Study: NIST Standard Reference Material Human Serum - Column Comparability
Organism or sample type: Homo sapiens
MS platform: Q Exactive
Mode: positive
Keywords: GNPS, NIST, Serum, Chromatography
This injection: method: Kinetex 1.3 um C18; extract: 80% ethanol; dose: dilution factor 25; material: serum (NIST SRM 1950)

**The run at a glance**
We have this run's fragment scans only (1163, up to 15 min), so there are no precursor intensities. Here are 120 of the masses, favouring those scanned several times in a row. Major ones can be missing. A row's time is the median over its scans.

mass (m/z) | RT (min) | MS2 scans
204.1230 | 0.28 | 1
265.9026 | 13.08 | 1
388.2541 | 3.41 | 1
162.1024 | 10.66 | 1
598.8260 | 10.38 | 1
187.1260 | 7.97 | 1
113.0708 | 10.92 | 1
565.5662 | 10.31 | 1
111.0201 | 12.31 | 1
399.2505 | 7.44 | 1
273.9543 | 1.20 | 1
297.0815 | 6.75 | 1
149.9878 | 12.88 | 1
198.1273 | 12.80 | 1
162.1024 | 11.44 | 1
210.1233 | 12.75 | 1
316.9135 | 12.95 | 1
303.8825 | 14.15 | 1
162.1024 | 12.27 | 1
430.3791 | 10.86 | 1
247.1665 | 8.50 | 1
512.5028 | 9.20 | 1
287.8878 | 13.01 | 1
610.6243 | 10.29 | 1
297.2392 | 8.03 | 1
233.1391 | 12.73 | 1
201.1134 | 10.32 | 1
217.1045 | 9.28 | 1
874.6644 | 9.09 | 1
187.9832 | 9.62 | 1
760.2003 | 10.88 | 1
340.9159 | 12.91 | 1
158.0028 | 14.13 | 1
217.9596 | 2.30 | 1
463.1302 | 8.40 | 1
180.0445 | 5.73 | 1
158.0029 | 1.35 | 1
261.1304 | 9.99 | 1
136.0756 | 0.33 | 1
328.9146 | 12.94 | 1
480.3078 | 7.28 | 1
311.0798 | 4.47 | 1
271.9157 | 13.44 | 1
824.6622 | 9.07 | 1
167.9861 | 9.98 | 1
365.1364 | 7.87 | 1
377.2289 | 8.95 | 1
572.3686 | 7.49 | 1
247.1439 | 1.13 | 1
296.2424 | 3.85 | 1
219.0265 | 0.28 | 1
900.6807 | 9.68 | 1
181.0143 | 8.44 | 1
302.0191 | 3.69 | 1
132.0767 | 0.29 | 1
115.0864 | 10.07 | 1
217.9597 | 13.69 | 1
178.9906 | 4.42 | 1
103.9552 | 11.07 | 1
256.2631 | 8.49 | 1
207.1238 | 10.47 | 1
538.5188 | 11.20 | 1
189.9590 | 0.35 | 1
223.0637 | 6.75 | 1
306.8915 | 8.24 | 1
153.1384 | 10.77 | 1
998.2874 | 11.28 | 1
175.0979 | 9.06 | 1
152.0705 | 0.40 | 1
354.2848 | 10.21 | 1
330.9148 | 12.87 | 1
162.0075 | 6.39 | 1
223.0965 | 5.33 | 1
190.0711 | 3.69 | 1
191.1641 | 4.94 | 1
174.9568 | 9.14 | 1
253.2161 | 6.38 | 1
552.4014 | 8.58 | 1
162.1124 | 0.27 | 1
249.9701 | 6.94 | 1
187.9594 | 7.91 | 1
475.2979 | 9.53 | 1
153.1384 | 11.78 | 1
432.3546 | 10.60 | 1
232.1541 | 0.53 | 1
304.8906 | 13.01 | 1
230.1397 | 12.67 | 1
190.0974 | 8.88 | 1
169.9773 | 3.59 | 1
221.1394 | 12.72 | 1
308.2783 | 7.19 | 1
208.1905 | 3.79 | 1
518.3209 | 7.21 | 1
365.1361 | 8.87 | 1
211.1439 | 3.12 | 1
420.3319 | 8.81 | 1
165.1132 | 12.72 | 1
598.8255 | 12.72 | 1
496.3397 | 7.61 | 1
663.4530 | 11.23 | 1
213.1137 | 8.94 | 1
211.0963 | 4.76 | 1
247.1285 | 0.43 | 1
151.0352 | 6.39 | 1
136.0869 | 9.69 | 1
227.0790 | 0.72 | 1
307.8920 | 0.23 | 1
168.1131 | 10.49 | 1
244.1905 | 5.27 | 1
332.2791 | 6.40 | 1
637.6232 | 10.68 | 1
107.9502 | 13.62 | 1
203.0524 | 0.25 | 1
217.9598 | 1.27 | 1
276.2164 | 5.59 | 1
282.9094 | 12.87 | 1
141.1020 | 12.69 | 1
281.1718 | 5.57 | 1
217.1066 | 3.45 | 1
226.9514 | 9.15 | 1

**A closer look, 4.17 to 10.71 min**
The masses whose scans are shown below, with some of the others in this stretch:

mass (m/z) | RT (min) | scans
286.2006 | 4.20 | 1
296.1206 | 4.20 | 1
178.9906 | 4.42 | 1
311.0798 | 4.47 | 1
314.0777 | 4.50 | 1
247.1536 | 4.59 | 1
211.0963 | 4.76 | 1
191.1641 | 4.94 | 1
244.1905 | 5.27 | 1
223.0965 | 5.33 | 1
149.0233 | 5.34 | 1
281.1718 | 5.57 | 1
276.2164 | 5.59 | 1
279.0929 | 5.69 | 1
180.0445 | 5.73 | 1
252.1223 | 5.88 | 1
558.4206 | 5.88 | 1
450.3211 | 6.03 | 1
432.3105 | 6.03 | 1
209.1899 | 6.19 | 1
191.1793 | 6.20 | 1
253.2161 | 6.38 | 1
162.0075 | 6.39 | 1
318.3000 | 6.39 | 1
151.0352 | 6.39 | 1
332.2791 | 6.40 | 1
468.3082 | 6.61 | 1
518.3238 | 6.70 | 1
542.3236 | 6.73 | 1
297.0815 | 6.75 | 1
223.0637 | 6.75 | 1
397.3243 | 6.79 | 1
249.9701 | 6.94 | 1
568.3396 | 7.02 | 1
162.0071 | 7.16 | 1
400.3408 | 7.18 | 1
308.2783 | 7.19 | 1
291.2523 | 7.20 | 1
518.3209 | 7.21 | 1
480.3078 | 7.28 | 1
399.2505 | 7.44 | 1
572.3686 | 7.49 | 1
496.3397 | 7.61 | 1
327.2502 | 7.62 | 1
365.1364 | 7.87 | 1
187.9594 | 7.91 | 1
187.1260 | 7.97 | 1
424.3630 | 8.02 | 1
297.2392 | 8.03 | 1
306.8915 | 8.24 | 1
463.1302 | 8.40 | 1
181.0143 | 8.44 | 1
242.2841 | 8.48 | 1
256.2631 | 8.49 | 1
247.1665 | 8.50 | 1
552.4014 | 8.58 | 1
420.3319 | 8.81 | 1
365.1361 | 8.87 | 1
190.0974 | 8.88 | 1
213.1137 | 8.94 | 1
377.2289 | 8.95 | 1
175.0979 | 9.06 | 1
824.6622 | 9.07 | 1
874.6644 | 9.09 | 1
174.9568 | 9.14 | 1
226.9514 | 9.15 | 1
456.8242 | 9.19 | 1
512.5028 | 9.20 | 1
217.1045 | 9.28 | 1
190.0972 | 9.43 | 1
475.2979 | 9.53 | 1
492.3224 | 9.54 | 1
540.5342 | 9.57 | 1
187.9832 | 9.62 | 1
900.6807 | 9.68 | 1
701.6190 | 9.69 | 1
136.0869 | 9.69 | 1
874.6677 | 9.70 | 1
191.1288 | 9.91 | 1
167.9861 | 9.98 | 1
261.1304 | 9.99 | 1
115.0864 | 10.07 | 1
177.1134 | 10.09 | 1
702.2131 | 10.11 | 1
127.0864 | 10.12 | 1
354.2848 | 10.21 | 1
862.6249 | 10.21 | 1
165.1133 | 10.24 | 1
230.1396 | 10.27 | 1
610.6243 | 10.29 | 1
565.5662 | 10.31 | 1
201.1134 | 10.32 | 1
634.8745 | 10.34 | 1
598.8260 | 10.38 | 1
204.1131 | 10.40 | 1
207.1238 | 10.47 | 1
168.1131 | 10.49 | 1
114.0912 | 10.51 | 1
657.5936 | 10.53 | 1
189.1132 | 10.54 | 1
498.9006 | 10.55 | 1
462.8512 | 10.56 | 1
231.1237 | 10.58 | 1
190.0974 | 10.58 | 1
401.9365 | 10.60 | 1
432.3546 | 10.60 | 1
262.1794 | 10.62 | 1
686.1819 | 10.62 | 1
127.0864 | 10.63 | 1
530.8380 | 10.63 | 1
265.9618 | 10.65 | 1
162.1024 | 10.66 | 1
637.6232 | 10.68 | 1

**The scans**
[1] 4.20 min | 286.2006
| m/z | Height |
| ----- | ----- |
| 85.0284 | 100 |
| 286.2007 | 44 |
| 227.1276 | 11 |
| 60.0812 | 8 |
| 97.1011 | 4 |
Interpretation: The ion is C15H28NO4+. Likely class: Fatty Acyls.
Peak formulas, by exact mass: 286.2007: precursor | 227.1276: C12H19O4+ (C3H9N lost) | 97.1011: C7H13+ | 85.0284: C4H5O2+ | 60.0812: C3H10N+

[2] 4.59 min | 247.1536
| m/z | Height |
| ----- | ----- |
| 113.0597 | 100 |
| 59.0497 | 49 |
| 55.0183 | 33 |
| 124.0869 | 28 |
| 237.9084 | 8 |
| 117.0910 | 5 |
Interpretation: Ion C12H23O5+, likely [M+H]+ of C12H22O5; structure open.
Peak formulas, by exact mass: 117.0910: C6H13O2+ | 113.0597: C6H9O2+ | 59.0497: C3H7O+ | 55.0183: C3H3O+

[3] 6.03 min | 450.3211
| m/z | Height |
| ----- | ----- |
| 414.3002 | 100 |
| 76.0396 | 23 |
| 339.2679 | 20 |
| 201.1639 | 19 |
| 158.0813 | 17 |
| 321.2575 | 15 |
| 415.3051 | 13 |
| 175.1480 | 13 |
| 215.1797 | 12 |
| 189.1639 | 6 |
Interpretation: [M+H]+ of C26H43NO5. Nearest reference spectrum Glycoursodeoxycholic acid, CC(CCC(=O)NCC(=O)O)C1CCC2C3C(O)CC4CC(O)CCC4(C)C3CCC12C; the fit is partial, so an isomer is as likely. Compound class: Steroids and steroid derivatives.
Peak formulas, by exact mass: 414.3002: C26H40NO3+ (2 H2O lost) | 339.2679: C24H35O+ | 321.2575: C24H33+ | 215.1797: C16H23+ | 201.1639: C15H21+ | 189.1639: C14H21+ | 175.1480: C13H19+ | 158.0813: C7H12NO3+ | 76.0396: C2H6NO2+

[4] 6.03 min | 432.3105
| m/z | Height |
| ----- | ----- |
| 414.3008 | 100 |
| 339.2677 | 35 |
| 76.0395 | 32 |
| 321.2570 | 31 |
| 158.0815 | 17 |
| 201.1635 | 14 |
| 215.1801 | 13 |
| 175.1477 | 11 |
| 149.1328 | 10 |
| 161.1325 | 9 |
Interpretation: Comes out with scan 3, and together they fit one molecule, C26H43NO5, as [M+H]+ there and [M+H-H2O]+ here. So this ion is probably C26H42NO4+.
Peak formulas, by exact mass: 414.3008: C26H40NO3+ (H2O lost) | 339.2677: C24H35O+ (C2H7NO3 lost) | 321.2570: C24H33+ | 215.1801: C16H23+ | 201.1635: C15H21+ | 175.1477: C13H19+ | 161.1325: C12H17+ | 158.0815: C7H12NO3+ | 149.1328: C11H17+ | 76.0395: C2H6NO2+

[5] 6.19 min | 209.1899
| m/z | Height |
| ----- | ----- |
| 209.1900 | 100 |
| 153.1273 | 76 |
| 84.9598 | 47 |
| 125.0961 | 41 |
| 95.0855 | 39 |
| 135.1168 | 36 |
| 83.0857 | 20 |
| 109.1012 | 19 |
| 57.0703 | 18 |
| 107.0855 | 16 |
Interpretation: The ion is C14H25O+.
Peak formulas, by exact mass: 209.1900: precursor | 153.1273: C10H17O+ (C4H8 lost) | 135.1168: C10H15+ (C4H10O lost) | 125.0961: C8H13O+ (C6H12 lost) | 109.1012: C8H13+ | 107.0855: C8H11+ | 95.0855: C7H11+ | 83.0857: C6H11+ | 57.0703: C4H9+

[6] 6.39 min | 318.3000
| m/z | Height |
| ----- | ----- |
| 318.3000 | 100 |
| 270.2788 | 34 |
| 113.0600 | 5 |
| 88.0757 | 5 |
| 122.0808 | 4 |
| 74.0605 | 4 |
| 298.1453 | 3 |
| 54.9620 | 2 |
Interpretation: The ion is C18H40NO3+. Likely class: Organonitrogen compounds.
Peak formulas, by exact mass: 318.3000: precursor | 270.2788: C17H36NO+ (CH4O2 lost) | 122.0808: C4H12NO3+ | 113.0600: C6H9O2+ | 88.0757: C4H10NO+ | 74.0605: C3H8NO+
Ranked candidates for C18H40NO3 [M]+: CCCCCCCCCCCCCC[N+](O)(CCO)CCO (in silico): 0.15 | CCCCCCCCCCCCCC[N+](CO)(CO)CCO (in silico): 0.05 | none of these: 0.80

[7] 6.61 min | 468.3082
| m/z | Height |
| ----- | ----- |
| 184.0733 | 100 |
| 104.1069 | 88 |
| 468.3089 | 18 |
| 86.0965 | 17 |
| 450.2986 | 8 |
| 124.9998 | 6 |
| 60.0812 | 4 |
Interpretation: [M+H]+ of LPC 14:0, C22H46NO7P (rule-based lipid annotation).
Peak formulas, by exact mass: 468.3089: precursor | 450.2986: C22H45NO6P+ (H2O lost) | 184.0733: C5H15NO4P+ | 124.9998: C2H6O4P+ | 104.1069: C5H14NO+ | 86.0965: C5H12N+ | 60.0812: C3H10N+

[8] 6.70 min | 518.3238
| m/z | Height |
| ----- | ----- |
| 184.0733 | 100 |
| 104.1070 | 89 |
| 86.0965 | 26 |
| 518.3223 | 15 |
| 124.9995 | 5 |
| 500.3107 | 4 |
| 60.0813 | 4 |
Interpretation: [M+H]+ of LPC 18:3, C26H48NO7P (rule-based lipid annotation). The chain is known only by its carbons and double bonds.
Peak formulas, by exact mass: 518.3223: precursor | 184.0733: C5H15NO4P+ | 124.9995: C2H6O4P+ | 104.1070: C5H14NO+ | 86.0965: C5H12N+ | 60.0813: C3H10N+

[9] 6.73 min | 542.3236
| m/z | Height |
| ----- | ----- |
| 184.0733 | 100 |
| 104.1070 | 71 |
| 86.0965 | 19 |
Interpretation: Level 3: LPC 20:5 | C28H48NO7P | [M+H]+.
Peak formulas, by exact mass: 184.0733: C5H15NO4P+ | 104.1070: C5H14NO+ | 86.0965: C5H12N+

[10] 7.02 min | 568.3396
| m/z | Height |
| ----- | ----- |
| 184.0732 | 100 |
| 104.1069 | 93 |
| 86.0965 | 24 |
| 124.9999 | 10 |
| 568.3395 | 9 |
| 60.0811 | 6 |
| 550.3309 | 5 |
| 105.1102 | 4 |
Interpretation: [M+H]+ of LPC 22:6, C30H50NO7P (rule-based lipid annotation). The chain is known only by its carbons and double bonds.
Peak formulas, by exact mass: 568.3395: precursor | 550.3309: C30H49NO6P+ (H2O lost) | 184.0732: C5H15NO4P+ | 124.9999: C2H6O4P+ | 104.1069: C5H14NO+ | 86.0965: C5H12N+ | 60.0811: C3H10N+

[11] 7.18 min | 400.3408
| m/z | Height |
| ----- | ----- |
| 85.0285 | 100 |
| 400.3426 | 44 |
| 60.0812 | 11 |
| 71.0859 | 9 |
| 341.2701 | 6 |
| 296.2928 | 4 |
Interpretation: The ion is C23H46NO4+. Likely class: Fatty Acyls.
Peak formulas, by exact mass: 400.3426: precursor | 85.0285: C4H5O2+ | 71.0859: C5H11+ | 60.0812: C3H10N+

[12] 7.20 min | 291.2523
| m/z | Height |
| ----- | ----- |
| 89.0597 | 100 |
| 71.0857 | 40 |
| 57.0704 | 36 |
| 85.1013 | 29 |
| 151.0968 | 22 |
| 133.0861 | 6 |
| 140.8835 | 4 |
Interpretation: The ion is C16H35O4+. Likely class: Organooxygen compounds.
Peak formulas, by exact mass: 151.0968: C6H15O4+ | 85.1013: C6H13+ | 71.0857: C5H11+ | 57.0704: C4H9+

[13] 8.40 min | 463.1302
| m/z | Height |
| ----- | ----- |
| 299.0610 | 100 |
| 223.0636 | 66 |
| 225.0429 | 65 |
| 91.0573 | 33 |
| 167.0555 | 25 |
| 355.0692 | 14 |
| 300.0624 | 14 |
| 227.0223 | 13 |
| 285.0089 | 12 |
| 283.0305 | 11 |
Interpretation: C23H25F3N2O5S, [M+H-2H2O]+, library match (level 2). SMILES CC1CN(c2ccc(OC(F)(F)F)cc2)CC(C)N1S(=O)(=O)c1cccc2c1CC(C(=O)O)C2.
Peak formulas, by exact mass: 355.0692: C19H10F3N2O2+ | 299.0610: C16H13NO3S+• | 91.0573: C4H11S+

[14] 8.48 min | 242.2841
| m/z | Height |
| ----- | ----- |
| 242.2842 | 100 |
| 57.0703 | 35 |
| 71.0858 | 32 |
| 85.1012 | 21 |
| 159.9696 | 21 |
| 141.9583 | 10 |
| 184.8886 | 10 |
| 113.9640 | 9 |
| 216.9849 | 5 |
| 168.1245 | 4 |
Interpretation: The ion is C16H36N+. Likely class: Organonitrogen compounds.
Peak formulas, by exact mass: 242.2842: precursor | 85.1012: C6H13+ | 71.0858: C5H11+ | 57.0703: C4H9+

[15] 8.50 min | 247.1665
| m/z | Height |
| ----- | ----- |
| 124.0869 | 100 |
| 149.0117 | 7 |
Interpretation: The ion is C12H19N6+.
Peak formulas, by exact mass: 124.0869: C6H10N3+

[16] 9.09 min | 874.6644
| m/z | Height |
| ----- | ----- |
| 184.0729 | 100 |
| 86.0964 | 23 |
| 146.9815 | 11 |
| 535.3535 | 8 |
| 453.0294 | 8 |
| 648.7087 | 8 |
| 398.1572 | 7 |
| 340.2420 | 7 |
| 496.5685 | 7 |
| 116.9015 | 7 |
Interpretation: Ion C52H93NO7P+, likely [M+H]+ of C52H92NO7P; structure open. Likely class: Glycerophospholipids.
Peak formulas, by exact mass: 535.3535: C31H52O5P+ | 184.0729: C5H15NO4P+ | 86.0964: C5H12N+

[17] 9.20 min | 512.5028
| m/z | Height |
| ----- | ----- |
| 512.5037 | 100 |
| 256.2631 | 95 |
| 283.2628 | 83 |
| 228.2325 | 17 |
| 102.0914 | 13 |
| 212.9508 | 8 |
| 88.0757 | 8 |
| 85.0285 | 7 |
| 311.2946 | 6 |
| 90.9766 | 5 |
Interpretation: The ion is C32H66NO3+.
Peak formulas, by exact mass: 512.5037: precursor | 311.2946: C20H39O2+ | 283.2628: C18H35O2+ | 256.2631: C16H34NO+ | 228.2325: C14H30NO+ | 102.0914: C5H12NO+ | 88.0757: C4H10NO+ | 85.0285: C4H5O2+

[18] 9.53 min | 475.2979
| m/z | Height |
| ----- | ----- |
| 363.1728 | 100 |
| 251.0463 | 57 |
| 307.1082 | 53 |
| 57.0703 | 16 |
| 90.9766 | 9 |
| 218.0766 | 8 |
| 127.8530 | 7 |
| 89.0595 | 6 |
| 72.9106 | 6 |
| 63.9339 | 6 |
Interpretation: Ion C28H44O4P+, likely [M+H]+ of C28H43O4P; structure open. Likely class: Organic phosphoric acids and derivatives.
Peak formulas, by exact mass: 363.1728: C20H28O4P+ | 307.1082: C16H20O4P+ | 251.0463: C12H12O4P+ | 57.0703: C4H9+
Ranked candidates for C28H43O4P [M+H]+: bis(2,4-ditert-butylphenyl) hydrogen phosphate, CC(C)(C)c1ccc(OP(=O)(O)Oc2ccc(C(C)(C)C)cc2C(C)(C)C)c(C(C)(C)C)c1: 0.34 | none of these: 0.66

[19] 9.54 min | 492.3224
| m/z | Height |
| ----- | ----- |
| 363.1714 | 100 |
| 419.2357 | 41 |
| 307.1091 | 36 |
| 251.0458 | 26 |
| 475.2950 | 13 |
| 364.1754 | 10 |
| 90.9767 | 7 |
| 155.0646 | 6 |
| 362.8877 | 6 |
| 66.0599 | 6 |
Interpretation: Tentatively bis(2,4-ditert-butylphenyl) hydrogen phosphate, CC(C)(C)c1ccc(OP(=O)(O)Oc2ccc(C(C)(C)C)cc2C(C)(C)C)c(C(C)(C)C)c1 or a related isomer (C28H43O4P, [M+NH4]+). Likely class: Organic phosphoric acids and derivatives.
Peak formulas, by exact mass: 419.2357: C24H36O4P+ (C4H11N lost) | 363.1714: C20H28O4P+ | 307.1091: C16H20O4P+ | 251.0458: C12H12O4P+
Ranked candidates for C28H43O4P [M+NH4]+: bis(2,4-ditert-butylphenyl) hydrogen phosphate, CC(C)(C)c1ccc(OP(=O)(O)Oc2ccc(C(C)(C)C)cc2C(C)(C)C)c(C(C)(C)C)c1: 0.37 | bis(2,6-ditert-butylphenyl) hydrogen phosphate, CC(C)(C)c1cccc(C(C)(C)C)c1OP(=O)(O)Oc1c(C(C)(C)C)cccc1C(C)(C)C: 0.04 | bis(3,5-ditert-butylphenyl) hydrogen phosphate, CC(C)(C)c1cc(OP(=O)(O)Oc2cc(C(C)(C)C)cc(C(C)(C)C)c2)cc(C(C)(C)C)c1: 0.03 | none of these: 0.56

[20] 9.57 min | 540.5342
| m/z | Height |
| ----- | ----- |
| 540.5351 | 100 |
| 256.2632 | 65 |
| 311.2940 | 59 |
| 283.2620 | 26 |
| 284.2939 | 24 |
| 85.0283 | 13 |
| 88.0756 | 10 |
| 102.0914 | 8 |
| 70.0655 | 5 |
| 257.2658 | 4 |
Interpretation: The ion is C34H70NO3+.
Peak formulas, by exact mass: 540.5351: precursor | 311.2940: C20H39O2+ | 284.2939: C18H38NO+ | 283.2620: C18H35O2+ | 256.2632: C16H34NO+ | 102.0914: C5H12NO+ | 88.0756: C4H10NO+ | 85.0283: C4H5O2+ | 70.0655: C4H8N+

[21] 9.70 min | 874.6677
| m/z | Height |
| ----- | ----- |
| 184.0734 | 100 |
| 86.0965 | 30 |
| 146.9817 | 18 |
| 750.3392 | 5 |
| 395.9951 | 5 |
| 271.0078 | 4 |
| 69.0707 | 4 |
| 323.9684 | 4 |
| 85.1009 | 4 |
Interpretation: Best ion formula, uncertain: C52H93NO7P+. This scan alone may not settle the call.
Peak formulas, by exact mass: 184.0734: C5H15NO4P+ | 86.0965: C5H12N+ | 85.1009: C6H13+ | 69.0707: C5H9+

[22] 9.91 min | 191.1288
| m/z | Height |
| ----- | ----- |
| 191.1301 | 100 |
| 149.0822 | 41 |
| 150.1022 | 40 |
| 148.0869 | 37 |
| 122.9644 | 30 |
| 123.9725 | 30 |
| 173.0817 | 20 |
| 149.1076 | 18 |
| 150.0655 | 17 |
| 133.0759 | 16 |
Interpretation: The ion is C10H15N4+.
Peak formulas, by exact mass: 191.1301: precursor | 150.1022: C8H12N3+ (C2H3N lost) | 149.1076: C9H13N2+ (CH2N2 lost) | 149.0822: C7H9N4+ (C3H6 lost) | 148.0869: C8H10N3+ (C2H5N lost) | 133.0759: C8H9N2+ (C2H6N2 lost)

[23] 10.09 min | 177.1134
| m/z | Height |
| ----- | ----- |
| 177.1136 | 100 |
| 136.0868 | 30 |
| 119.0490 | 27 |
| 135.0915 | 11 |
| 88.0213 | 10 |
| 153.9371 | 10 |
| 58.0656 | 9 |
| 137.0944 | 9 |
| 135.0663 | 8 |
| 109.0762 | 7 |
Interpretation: The ion is C9H13N4+. Another ion of the same compound would help confirm this.
Peak formulas, by exact mass: 177.1136: precursor | 137.0944: C7H11N3+• | 136.0868: C7H10N3+ (C2H3N lost) | 135.0915: C8H11N2+ (CH2N2 lost) | 135.0663: C6H7N4+ (C3H6 lost) | 109.0762: C6H9N2+ (C3H4N2 lost) | 58.0656: C3H8N+

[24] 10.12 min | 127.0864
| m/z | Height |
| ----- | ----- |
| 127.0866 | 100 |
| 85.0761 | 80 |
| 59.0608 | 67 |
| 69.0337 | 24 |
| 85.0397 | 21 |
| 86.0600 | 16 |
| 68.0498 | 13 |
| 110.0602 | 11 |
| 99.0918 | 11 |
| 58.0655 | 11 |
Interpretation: The ion is C6H11N2O+.
Peak formulas, by exact mass: 127.0866: precursor | 110.0602: C6H8NO+ (NH3 lost) | 99.0918: C5H11N2+ (CO lost) | 86.0600: C4H8NO+ (C2H3N lost) | 85.0761: C4H9N2+ (C2H2O lost) | 85.0397: C3H5N2O+ (C3H6 lost) | 69.0337: C4H5O+ (C2H6N2 lost) | 68.0498: C4H6N+ (C2H5NO lost) | 59.0608: C2H7N2+ (C4H4O lost) | 58.0655: C3H8N+ (C3H3NO lost)

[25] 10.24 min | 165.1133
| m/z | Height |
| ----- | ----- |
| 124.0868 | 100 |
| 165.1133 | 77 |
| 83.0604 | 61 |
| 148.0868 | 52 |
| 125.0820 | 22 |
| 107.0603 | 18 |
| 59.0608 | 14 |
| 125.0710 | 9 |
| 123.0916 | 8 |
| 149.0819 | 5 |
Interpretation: The ion is C8H13N4+.
Peak formulas, by exact mass: 165.1133: precursor | 149.0819: C7H9N4+ (CH4 lost) | 148.0868: C8H10N3+ (NH3 lost) | 125.0820: C5H9N4+ (C3H4 lost) | 124.0868: C6H10N3+ (C2H3N lost) | 123.0916: C7H11N2+ (CH2N2 lost) | 107.0603: C6H7N2+ (C2H6N2 lost) | 83.0604: C4H7N2+ (C4H6N2 lost) | 59.0608: C2H7N2+

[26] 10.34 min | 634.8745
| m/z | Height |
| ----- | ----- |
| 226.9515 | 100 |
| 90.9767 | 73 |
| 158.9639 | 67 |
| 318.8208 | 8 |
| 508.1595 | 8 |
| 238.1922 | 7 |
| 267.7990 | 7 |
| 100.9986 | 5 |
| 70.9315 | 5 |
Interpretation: Likely salt cluster ion.

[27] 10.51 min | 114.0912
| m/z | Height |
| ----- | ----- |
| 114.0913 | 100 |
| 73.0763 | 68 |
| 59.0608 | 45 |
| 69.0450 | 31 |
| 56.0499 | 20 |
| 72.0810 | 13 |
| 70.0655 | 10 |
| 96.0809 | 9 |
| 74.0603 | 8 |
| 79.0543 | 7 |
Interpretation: Ion C6H12NO+, likely [M+H]+ of C6H11NO; structure open.

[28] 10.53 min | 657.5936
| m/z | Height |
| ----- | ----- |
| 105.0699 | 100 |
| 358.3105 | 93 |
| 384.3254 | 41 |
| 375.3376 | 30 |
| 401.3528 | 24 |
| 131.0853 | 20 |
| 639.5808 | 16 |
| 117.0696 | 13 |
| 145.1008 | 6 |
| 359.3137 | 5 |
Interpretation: Best ion formula, uncertain: C42H77N2O3+.
Peak formulas, by exact mass: 639.5808: C42H75N2O2+ (H2O lost) | 401.3528: C26H45N2O+ | 384.3254: C26H42NO+ | 375.3376: C24H43N2O+ | 358.3105: C24H40NO+ | 145.1008: C11H13+ | 131.0853: C10H11+ | 117.0696: C9H9+ | 105.0699: C8H9+

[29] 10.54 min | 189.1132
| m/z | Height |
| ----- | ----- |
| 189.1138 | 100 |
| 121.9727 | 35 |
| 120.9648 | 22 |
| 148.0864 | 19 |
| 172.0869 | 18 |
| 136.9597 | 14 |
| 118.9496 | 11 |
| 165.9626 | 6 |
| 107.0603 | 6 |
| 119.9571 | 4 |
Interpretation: Best ion formula, uncertain: C10H13N4+. May be an in-source fragment.

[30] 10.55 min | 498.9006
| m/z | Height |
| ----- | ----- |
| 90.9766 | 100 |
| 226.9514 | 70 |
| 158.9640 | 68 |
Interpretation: Likely salt cluster ion.

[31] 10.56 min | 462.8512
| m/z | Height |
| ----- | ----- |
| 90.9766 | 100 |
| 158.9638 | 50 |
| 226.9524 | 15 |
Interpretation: Reads as salt cluster ion (C4H8O10Cl2Na6K+).

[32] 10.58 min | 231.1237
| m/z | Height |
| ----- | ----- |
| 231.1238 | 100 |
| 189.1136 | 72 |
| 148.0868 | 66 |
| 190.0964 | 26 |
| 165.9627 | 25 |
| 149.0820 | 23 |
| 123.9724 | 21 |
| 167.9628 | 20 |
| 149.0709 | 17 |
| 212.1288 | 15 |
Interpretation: Best ion formula, uncertain: C12H15N4O+.
Peak formulas, by exact mass: 231.1238: precursor | 189.1136: C10H13N4+ (C2H2O lost) | 149.0820: C7H9N4+ (C5H6O lost) | 149.0709: C8H9N2O+ (C4H6N2 lost) | 148.0868: C8H10N3+ (C4H5NO lost)

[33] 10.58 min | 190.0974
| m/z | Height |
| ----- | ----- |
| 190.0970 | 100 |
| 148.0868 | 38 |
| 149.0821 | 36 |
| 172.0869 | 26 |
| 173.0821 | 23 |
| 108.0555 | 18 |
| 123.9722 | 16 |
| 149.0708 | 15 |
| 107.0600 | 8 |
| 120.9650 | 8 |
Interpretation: Best ion formula, uncertain: C10H12N3O+.

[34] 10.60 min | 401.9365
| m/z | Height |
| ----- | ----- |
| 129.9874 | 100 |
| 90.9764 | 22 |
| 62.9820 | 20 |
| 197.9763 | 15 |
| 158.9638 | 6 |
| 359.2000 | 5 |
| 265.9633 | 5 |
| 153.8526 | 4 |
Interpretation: Likely inorganic or metal-containing ion.

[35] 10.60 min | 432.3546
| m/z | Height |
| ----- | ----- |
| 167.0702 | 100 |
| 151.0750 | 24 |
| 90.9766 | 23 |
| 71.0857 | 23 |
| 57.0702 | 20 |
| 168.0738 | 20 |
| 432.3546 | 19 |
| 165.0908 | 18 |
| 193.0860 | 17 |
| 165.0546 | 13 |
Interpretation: Unassigned.

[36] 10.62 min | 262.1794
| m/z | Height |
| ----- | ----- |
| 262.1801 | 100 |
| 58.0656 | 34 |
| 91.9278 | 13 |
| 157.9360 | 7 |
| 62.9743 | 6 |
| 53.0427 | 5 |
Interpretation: Best ion formula, uncertain: C16H24NO2+.
Peak formulas, by exact mass: 262.1801: precursor | 58.0656: C3H8N+

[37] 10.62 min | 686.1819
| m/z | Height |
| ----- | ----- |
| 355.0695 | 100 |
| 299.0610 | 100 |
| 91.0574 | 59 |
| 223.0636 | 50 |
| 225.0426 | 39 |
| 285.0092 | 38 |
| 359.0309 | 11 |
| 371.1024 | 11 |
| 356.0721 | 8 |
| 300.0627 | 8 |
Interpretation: Likely siloxane background ion.

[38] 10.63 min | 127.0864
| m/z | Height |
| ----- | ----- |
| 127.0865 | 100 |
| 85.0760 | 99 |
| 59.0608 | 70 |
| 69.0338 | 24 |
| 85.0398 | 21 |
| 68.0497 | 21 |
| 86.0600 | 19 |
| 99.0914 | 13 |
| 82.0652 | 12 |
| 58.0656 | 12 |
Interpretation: The ion is C6H11N2O+.
Peak formulas, by exact mass: 127.0865: precursor | 99.0914: C5H11N2+ (CO lost) | 86.0600: C4H8NO+ (C2H3N lost) | 85.0760: C4H9N2+ (C2H2O lost) | 85.0398: C3H5N2O+ (C3H6 lost) | 82.0652: C5H8N+ (CH3NO lost) | 69.0338: C4H5O+ (C2H6N2 lost) | 68.0497: C4H6N+ (C2H5NO lost) | 59.0608: C2H7N2+ (C4H4O lost) | 58.0656: C3H8N+ (C3H3NO lost)

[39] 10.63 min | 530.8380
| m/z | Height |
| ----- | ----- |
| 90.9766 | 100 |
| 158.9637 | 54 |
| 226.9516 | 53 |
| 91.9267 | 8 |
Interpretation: Reads as salt cluster ion (C5H9O12Cl2Na7K+).

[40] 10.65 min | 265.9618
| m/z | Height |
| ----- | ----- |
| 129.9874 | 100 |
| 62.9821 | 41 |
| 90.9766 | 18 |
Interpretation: Likely inorganic or metal-containing ion.

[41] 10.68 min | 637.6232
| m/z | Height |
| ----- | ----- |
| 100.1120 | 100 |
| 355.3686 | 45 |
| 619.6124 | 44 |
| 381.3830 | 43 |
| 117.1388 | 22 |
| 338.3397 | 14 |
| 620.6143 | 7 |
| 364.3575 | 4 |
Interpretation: Ion C40H81N2O3+, likely [M+H]+ of C40H80N2O3; structure open. Likely class: Fatty Acyls.
Peak formulas, by exact mass: 619.6124: C40H79N2O2+ (H2O lost) | 381.3830: C24H49N2O+ | 364.3575: C24H46NO+ | 355.3686: C22H47N2O+ | 117.1388: C6H17N2+ | 100.1120: C6H14N+

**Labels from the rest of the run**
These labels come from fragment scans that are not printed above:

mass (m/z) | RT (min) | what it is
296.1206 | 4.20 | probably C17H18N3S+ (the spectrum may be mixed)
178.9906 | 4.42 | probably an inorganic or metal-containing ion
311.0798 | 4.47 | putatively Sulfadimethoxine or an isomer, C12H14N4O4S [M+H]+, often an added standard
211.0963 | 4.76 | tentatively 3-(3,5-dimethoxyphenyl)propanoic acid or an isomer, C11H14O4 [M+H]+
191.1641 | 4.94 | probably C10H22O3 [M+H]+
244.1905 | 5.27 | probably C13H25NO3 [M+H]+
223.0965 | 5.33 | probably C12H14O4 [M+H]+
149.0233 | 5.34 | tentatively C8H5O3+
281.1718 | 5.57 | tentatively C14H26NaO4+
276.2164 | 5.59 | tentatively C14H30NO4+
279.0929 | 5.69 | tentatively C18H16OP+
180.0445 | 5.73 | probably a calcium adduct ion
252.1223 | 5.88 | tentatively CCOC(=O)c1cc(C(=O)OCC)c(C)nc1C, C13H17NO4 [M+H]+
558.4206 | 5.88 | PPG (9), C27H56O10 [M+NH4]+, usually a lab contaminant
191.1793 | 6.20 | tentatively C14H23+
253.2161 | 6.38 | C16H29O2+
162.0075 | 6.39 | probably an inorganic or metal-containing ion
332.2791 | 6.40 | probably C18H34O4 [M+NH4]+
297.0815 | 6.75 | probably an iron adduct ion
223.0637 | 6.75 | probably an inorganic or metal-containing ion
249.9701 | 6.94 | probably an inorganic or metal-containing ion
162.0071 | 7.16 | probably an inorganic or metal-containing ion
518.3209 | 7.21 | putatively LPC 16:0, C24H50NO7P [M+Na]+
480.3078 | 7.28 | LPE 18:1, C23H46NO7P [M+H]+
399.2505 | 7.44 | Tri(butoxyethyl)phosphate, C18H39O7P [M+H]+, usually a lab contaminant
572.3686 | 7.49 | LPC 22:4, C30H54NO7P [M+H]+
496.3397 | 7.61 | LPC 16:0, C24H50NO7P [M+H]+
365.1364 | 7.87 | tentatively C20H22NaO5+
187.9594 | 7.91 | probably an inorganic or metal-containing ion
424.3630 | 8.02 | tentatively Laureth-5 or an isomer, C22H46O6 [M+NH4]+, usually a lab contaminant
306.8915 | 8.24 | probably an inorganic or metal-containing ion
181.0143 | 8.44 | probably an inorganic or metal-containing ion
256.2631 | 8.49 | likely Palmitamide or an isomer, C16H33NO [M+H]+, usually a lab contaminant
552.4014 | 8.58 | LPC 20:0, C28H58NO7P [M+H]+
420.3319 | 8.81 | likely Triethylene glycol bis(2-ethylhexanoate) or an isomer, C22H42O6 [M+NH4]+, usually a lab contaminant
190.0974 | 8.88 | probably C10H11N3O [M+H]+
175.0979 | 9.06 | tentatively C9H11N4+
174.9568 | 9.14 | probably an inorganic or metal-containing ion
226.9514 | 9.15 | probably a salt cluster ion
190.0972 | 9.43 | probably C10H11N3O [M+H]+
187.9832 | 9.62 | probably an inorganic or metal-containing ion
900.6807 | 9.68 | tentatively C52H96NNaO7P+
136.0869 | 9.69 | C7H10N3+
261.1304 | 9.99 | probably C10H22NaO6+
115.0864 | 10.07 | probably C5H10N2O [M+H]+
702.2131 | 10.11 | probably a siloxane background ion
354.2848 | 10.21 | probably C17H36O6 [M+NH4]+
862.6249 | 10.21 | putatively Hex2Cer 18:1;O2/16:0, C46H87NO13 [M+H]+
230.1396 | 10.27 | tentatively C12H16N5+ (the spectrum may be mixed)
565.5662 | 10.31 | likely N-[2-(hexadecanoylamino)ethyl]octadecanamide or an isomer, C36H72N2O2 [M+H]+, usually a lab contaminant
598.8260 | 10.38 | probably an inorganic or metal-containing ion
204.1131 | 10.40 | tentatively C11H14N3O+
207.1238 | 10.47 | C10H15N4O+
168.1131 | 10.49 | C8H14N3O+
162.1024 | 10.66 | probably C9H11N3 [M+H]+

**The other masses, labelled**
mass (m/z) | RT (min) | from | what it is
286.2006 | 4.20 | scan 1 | C15H28NO4+
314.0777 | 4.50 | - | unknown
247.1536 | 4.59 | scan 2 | probably C12H22O5 [M+H]+
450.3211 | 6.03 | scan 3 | tentatively Glycoursodeoxycholic acid or an isomer, C26H43NO5 [M+H]+
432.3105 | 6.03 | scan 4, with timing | probably [M+H-H2O]+ of the molecule that gives 450.3211 (tentatively Glycoursodeoxycholic acid or an isomer)
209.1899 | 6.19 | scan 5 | C14H25O+
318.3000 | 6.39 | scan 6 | C18H40NO3+
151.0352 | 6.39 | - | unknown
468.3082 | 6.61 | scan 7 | LPC 14:0, C22H46NO7P [M+H]+
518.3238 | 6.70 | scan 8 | LPC 18:3, C26H48NO7P [M+H]+
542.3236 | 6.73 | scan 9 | LPC 20:5, C28H48NO7P [M+H]+
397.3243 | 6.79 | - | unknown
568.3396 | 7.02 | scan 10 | LPC 22:6, C30H50NO7P [M+H]+
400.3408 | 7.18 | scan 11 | C23H46NO4+
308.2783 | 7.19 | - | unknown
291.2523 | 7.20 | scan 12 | C16H35O4+
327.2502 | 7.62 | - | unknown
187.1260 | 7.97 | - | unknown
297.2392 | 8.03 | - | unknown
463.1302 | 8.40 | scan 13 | putatively CC1CN(c2ccc(OC(F)(F)F)cc2)CC(C)N1S(=O)(=O)c1cccc2c1CC(C(=O)O)C2, C23H25F3N2O5S [M+H-2H2O]+
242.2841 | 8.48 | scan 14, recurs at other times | C16H36N+ (perhaps background, or a peak's tail)
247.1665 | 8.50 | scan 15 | C12H19N6+
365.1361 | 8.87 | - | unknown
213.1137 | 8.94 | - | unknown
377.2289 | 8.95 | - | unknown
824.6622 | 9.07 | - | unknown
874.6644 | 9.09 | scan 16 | probably C52H92NO7P [M+H]+
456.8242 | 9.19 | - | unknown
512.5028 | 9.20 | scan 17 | C32H66NO3+
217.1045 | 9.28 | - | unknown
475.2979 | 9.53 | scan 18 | probably C28H43O4P [M+H]+
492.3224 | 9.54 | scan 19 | tentatively bis(2,4-ditert-butylphenyl) hydrogen phosphate or an isomer, C28H43O4P [M+NH4]+, usually a lab contaminant
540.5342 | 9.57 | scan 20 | C34H70NO3+
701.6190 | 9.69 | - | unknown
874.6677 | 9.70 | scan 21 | tentatively C52H93NO7P+
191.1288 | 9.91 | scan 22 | C10H15N4+
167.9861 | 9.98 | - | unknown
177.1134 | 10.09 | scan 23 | probably C9H13N4+
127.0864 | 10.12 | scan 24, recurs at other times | C6H11N2O+ (perhaps background, or a peak's tail)
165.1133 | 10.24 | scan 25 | C8H13N4+
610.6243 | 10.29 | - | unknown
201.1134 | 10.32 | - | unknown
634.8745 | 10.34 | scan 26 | probably a salt cluster ion
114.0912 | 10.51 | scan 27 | probably C6H11NO [M+H]+
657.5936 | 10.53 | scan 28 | tentatively C42H77N2O3+
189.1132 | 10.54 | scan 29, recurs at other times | tentatively C10H13N4+ (perhaps background, or a peak's tail)
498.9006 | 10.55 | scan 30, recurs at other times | probably a salt cluster ion (perhaps background, or a peak's tail)
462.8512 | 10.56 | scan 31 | probably a salt cluster ion
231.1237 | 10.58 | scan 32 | tentatively C12H15N4O+
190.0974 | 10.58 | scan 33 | tentatively C10H12N3O+
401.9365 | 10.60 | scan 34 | probably an inorganic or metal-containing ion
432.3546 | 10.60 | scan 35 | unknown
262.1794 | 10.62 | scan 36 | tentatively C16H24NO2+
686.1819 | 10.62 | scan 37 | probably a siloxane background ion
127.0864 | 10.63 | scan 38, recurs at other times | C6H11N2O+ (perhaps background, or a peak's tail)
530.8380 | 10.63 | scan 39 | probably a salt cluster ion
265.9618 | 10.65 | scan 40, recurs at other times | probably an inorganic or metal-containing ion (perhaps background, or a peak's tail)
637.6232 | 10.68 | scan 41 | probably C40H80N2O3 [M+H]+

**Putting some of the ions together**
- At 6.03 min, 2 masses probably come from one molecule, tentatively Glycoursodeoxycholic acid or an isomer (C26H43NO5): 450.3211 [M+H]+ and 432.3105 [M+H-H2O]+.